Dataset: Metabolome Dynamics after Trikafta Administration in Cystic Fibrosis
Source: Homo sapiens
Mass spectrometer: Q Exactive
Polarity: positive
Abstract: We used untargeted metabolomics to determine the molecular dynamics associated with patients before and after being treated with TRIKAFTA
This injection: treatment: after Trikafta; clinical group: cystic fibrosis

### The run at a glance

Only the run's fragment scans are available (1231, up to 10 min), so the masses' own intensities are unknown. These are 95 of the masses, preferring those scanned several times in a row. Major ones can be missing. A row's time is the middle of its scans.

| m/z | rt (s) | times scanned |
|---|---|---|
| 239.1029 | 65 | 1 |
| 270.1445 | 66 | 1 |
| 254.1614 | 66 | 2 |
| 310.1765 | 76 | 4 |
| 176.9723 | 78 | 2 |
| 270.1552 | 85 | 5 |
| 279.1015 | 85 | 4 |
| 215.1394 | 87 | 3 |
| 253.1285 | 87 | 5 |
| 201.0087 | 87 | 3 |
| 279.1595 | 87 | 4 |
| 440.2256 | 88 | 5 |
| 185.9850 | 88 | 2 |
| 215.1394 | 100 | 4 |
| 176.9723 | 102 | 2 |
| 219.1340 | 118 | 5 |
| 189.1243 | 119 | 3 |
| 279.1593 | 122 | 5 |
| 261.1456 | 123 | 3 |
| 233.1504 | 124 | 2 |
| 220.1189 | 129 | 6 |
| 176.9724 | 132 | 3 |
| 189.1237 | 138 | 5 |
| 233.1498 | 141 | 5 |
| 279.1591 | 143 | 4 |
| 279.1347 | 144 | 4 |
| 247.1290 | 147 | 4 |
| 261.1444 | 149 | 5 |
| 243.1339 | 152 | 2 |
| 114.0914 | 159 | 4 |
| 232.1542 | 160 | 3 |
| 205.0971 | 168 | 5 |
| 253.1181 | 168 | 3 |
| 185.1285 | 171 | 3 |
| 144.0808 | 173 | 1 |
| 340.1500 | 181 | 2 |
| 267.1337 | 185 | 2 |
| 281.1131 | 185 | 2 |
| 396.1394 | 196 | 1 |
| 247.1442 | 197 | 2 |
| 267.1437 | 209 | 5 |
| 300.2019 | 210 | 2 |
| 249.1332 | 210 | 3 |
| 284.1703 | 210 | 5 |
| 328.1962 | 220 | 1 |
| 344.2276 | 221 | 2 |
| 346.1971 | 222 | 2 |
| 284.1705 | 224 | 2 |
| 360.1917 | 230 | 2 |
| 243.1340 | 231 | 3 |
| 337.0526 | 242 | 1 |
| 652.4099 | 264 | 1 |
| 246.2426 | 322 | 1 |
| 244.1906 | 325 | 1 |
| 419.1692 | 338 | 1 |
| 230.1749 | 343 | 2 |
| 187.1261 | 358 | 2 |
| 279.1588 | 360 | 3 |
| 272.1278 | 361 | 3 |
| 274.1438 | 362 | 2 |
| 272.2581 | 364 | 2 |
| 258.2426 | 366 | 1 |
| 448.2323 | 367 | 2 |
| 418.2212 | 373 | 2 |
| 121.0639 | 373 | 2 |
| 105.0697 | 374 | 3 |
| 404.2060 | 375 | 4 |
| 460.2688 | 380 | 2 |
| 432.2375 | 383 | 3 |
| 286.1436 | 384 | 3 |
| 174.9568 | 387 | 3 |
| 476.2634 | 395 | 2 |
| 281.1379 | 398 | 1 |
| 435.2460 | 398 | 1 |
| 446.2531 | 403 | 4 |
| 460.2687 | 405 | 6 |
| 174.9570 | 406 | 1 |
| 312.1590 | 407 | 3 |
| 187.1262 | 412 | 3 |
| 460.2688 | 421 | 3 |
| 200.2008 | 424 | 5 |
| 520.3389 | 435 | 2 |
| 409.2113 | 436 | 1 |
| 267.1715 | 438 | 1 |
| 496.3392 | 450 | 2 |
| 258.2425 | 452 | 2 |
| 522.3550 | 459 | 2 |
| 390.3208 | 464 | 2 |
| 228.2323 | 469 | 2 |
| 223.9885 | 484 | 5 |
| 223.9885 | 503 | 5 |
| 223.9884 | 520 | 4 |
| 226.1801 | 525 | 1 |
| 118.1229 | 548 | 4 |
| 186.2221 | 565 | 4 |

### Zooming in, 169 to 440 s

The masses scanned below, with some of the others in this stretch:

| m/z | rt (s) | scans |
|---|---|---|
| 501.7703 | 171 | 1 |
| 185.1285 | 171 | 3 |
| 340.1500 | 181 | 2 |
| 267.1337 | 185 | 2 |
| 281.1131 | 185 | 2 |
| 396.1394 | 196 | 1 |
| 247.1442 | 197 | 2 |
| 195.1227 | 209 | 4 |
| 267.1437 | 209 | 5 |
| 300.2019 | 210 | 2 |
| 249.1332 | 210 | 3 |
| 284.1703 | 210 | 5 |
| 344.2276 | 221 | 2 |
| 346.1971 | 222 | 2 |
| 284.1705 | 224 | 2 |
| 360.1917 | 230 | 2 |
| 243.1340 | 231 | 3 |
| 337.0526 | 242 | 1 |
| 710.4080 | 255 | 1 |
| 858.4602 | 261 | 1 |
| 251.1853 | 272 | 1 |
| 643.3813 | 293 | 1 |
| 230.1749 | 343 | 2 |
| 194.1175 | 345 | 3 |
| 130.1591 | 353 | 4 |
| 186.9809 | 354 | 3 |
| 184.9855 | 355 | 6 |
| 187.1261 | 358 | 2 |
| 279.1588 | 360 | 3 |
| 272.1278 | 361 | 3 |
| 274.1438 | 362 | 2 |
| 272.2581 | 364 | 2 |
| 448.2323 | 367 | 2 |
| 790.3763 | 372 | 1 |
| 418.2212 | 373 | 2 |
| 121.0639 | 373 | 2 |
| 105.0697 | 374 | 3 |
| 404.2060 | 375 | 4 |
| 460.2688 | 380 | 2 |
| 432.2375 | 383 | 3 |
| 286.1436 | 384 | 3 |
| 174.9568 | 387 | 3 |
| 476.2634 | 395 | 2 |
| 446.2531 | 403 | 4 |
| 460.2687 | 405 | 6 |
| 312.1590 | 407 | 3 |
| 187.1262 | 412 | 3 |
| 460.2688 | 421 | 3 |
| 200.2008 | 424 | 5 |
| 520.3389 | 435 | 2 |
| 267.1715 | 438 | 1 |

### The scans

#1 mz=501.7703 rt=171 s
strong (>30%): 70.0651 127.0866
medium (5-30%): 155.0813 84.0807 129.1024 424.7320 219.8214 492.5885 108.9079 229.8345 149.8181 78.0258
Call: Low-mass fragments fit 155.0813 C7H11N2O2+, 129.1024 C6H13N2O+, 127.0866 C6H11N2O+, 84.0807 C5H10N+, 70.0651 C4H8N+. Often a marker: 70.0651 (proline immonium); isomers are possible. No confident formula. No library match.

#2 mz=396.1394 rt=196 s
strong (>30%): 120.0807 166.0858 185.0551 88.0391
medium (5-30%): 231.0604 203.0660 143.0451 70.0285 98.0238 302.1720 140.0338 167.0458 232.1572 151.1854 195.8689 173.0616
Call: Peaks explained: 185.0551 C7H9N2O4+, 166.0858 C9H12NO2+, 120.0807 C8H10N+. [M+H]+ of C17H21N3O8; a weak lead is Asp-Asp-Phe, NC(CC(=O)O)C(=O)NC(CC(=O)O)C(=O)NC(Cc1ccccc1)C(=O)O or something close to it. (p = 0.64)

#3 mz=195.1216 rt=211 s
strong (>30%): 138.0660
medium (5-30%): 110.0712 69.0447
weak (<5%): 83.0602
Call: Low-mass fragments fit 69.0447 C3H5N2+. No confident formula. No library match.

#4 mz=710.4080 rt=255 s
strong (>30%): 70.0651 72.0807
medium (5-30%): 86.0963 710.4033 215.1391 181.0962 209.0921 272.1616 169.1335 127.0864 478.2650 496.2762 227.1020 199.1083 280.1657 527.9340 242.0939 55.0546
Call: Likely CC(C)CC(NC(=O)C(NC(=O)C1CCCN1C(=O)C(N)CCC(=O)O)C(C)C)C(=O)NCC(=O)N1CCCC1C(=O)NC(C(=O)O)C(C)C or a close isomer (C33H55N7O10, [M+H]+). (p = 0.72)

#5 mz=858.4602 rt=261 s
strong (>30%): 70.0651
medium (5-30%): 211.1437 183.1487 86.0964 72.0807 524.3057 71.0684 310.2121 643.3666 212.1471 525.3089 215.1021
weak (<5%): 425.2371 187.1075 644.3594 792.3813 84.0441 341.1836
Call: Low-mass fragments fit 86.0964 C5H12N+, 72.0807 C4H10N+, 70.0651 C4H8N+. Often a marker: 86.0964 (leucine or isoleucine immonium), 70.0651 (proline immonium); isomers are possible. No confident formula. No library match.

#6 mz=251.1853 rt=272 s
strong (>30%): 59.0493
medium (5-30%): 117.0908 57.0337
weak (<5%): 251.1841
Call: [M+H]+ of C12H26O5; best candidate, uncertain: Tetrapropylene glycol, CC(O)COC(C)COC(C)COC(C)CO. (p = 0.54).
Structure candidates for C12H26O5 [M+H]+, most likely first:
  Tetrapropylene glycol, CC(O)COC(C)COC(C)COC(C)CO, p=54%
  CC(O)COCC(C)OC(C)COCC(C)O, p=7%
  1-[2-[2-(2-hydroxypropoxy)propoxy]propoxy]propan-2-ol, CC(O)COCC(C)OCC(C)OCC(C)O, p=6%
  3-[3-[3-(3-hydroxypropoxy)propoxy]propoxy]propan-1-ol, OCCCOCCCOCCCOCCCO, p=4%
  none of these, p=29%

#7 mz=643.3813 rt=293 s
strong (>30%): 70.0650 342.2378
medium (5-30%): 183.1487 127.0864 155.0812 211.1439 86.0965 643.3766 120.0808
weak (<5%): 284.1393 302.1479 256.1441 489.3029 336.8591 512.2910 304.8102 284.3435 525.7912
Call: [M+H]+ of C33H50N6O7; a weak lead is CCC(C)C(NC(=O)C1CCCN1C(=O)C(Cc1ccccc1)NC(=O)C1CCCN1C(=O)CN)C(=O)NC(CC(C)C)C(=O)O or something close to it. (p = 0.51).
Structure candidates for C33H50N6O7 [M+H]+, most likely first:
  CCC(C)C(NC(=O)C1CCCN1C(=O)C(Cc1ccccc1)NC(=O)C1CCCN1C(=O)CN)C(=O)NC(CC(C)C)C(=O)O, p=13%
  CCC(C)C(NC(=O)C(NC(=O)C1CCCN1C(=O)C(Cc1ccccc1)NC(=O)C1CCCN1C(=O)CN)C(C)CC)C(=O)O, p=5%
  none of these, p=82%

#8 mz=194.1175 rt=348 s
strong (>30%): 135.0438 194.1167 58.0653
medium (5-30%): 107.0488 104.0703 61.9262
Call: Precursor loses C3H9N to 135.0438. Fragment formulas: 135.0438 C8H7O2+, 107.0488 C7H7O+, 104.0703 C4H10NO2+, 58.0653 C3H8N+. [M]+ of C11H16NO2; best candidate, uncertain: (4-carboxyphenyl)methyl-trimethylazanium, C[N+](C)(C)Cc1ccc(C(=O)O)cc1. (p = 0.57).
Structure candidates for C11H16NO2 [M]+, most likely first:
  (4-carboxyphenyl)methyl-trimethylazanium, C[N+](C)(C)Cc1ccc(C(=O)O)cc1, p=57%
  (3-carboxyphenyl)methyl-trimethylazanium, C[N+](C)(C)Cc1cccc(C(=O)O)c1, p=6%
  none of these, p=37%

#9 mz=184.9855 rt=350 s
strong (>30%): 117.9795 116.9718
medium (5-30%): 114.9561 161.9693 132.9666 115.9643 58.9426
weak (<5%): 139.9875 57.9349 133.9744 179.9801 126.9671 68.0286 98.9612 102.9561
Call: Reads as inorganic or metal-containing ion. (p = 0.80)

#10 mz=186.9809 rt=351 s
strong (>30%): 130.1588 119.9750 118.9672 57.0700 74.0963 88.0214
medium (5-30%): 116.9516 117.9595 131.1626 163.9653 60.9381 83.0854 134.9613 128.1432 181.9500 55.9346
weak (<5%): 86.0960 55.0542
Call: Reads as inorganic or metal-containing ion. A better scan would help confirm this. (p = 0.78)

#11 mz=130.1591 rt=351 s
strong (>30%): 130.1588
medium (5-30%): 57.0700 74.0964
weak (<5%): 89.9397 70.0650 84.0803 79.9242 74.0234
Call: Precursor loses C4H8 to 74.0964. The ion is C8H20N+.

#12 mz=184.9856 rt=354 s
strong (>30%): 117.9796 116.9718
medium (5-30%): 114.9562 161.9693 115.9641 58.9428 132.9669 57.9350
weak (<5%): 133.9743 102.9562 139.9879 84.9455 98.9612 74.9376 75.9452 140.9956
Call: Reads as inorganic or metal-containing ion. (p = 0.80)

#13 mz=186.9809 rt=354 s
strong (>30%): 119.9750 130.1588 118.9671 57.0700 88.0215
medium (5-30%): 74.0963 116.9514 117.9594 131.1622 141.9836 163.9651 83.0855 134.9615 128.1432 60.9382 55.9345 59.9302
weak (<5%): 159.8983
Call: Reads as inorganic or metal-containing ion. A better scan would help confirm this. (p = 0.78)

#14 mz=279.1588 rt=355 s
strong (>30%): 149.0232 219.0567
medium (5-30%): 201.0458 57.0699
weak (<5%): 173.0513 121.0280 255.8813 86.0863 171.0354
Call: Ion C16H23O4+, likely [M+H]+ of C16H22O4; structure open. A better scan would help confirm this. (p = 0.92)

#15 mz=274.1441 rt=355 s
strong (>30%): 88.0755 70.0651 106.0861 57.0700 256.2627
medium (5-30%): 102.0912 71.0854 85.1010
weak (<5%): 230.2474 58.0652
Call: Assigned ions: 88.0755 C4H10NO+, 70.0651 C4H8N+. Tentative composition C16H20NO3+. (p = 0.72)

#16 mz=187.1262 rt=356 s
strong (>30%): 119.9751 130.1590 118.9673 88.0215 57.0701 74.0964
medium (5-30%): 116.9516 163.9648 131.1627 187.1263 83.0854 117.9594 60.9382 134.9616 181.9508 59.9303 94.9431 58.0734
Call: Tentative composition C9H19N2S+. This spectrum alone may not be enough to confirm it.

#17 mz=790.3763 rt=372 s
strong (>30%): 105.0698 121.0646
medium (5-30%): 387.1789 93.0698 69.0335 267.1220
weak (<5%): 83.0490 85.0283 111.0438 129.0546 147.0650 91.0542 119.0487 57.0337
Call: Low-mass fragments fit 121.0646 C8H9O+, 105.0698 C8H9+, 93.0698 C7H9+, 69.0335 C4H5O+. No confident formula. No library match.

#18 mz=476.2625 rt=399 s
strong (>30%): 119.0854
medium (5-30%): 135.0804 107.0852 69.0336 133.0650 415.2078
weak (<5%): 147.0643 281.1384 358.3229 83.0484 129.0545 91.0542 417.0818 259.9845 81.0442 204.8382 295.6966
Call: Tentative composition C26H38NO7+. (p = 0.61)

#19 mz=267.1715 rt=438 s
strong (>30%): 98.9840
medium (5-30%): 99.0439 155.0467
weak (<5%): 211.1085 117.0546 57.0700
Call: Likely Tributyl phosphate, CCCCOP(=O)(OCCCC)OCCCC (C12H27O4P, [M+H]+). (p = 0.90).
Structure candidates for C12H27O4P [M+H]+, most likely first:
  Tributyl phosphate, CCCCOP(=O)(OCCCC)OCCCC, p=90%
  none of these, p=10%

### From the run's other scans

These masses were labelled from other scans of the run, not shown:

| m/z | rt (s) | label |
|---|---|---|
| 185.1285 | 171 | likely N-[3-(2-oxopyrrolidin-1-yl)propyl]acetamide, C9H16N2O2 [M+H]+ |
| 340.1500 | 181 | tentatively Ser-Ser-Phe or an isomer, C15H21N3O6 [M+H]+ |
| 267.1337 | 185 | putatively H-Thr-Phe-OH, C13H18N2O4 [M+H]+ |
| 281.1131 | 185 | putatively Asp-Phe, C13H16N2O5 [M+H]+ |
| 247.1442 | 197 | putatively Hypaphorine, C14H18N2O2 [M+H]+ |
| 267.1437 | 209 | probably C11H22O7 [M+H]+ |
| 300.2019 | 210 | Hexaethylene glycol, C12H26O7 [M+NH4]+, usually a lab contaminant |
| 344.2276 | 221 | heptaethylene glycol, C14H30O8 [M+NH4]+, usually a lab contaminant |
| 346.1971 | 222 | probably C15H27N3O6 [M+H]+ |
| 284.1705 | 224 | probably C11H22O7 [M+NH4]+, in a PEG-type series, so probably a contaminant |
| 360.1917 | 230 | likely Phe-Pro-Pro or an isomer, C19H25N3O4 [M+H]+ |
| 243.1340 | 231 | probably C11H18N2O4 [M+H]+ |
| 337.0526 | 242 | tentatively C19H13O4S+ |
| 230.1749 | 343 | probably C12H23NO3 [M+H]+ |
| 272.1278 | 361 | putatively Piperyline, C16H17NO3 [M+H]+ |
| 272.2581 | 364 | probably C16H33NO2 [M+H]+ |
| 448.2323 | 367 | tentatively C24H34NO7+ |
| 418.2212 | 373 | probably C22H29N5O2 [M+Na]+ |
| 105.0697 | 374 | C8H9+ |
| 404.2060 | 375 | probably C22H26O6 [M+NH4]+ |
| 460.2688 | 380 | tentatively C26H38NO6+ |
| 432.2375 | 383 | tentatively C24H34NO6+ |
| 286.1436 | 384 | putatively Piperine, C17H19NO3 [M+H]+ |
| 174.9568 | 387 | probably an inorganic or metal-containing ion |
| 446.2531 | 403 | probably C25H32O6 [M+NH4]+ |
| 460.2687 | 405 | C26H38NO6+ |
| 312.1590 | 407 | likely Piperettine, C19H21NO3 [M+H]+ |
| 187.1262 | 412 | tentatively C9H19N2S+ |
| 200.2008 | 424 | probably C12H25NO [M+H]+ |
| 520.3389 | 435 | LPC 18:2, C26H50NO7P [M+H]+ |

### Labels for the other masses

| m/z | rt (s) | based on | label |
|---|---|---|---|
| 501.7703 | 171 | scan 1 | unknown |
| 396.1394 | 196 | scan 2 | tentatively Asp-Asp-Phe or an isomer, C17H21N3O8 [M+H]+ |
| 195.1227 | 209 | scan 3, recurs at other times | unknown (perhaps background, or a peak's tail) |
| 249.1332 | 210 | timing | probably [M+H-H2O]+ of the molecule that gives 267.1437 (C11H22O7) |
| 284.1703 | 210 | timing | probably [M+NH4]+ of the molecule that gives 267.1437 (C11H22O7) |
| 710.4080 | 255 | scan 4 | likely CC(C)CC(NC(=O)C(NC(=O)C1CCCN1C(=O)C(N)CCC(=O)O)C(C)C)C(=O)NCC(=O)N1CCCC1C(=O)NC(C(=O)O)C(C)C or an isomer, C33H55N7O10 [M+H]+ |
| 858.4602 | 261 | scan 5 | unknown |
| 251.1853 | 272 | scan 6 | tentatively Tetrapropylene glycol, C12H26O5 [M+H]+, usually a lab contaminant |
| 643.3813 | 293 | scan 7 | tentatively CCC(C)C(NC(=O)C1CCCN1C(=O)C(Cc1ccccc1)NC(=O)C1CCCN1C(=O)CN)C(=O)NC(CC(C)C)C(=O)O or an isomer, C33H50N6O7 [M+H]+ |
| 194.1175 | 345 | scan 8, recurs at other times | tentatively (4-carboxyphenyl)methyl-trimethylazanium, C11H16NO2 [M]+, usually a lab contaminant (perhaps background, or a peak's tail) |
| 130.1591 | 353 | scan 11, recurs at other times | probably C8H20N+ (perhaps background, or a peak's tail) |
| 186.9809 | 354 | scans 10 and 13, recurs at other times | probably an inorganic or metal-containing ion (perhaps background, or a peak's tail) |
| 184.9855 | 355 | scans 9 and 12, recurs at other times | probably an inorganic or metal-containing ion (perhaps background, or a peak's tail) |
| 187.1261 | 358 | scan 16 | tentatively C9H19N2S+ |
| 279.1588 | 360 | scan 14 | probably C16H22O4 [M+H]+ |
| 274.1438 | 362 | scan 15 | tentatively C16H20NO3+ |
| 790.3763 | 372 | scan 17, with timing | probably [2M+NH4]+ of the molecule that gives 404.2060 (C22H26O6) |
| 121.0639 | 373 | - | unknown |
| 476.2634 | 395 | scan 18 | tentatively C26H38NO7+ |
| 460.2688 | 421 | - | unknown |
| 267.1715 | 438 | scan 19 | likely Tributyl phosphate, C12H27O4P [M+H]+, usually a lab contaminant |

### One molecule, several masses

- At 209 s, 3 masses probably come from one molecule, C11H22O7: 267.1437 [M+H]+, 284.1703 [M+NH4]+ and 249.1332 [M+H-H2O]+.
- At 375 s, 2 masses probably come from one molecule, C22H26O6: 404.2060 [M+NH4]+ and 790.3763 [2M+NH4]+.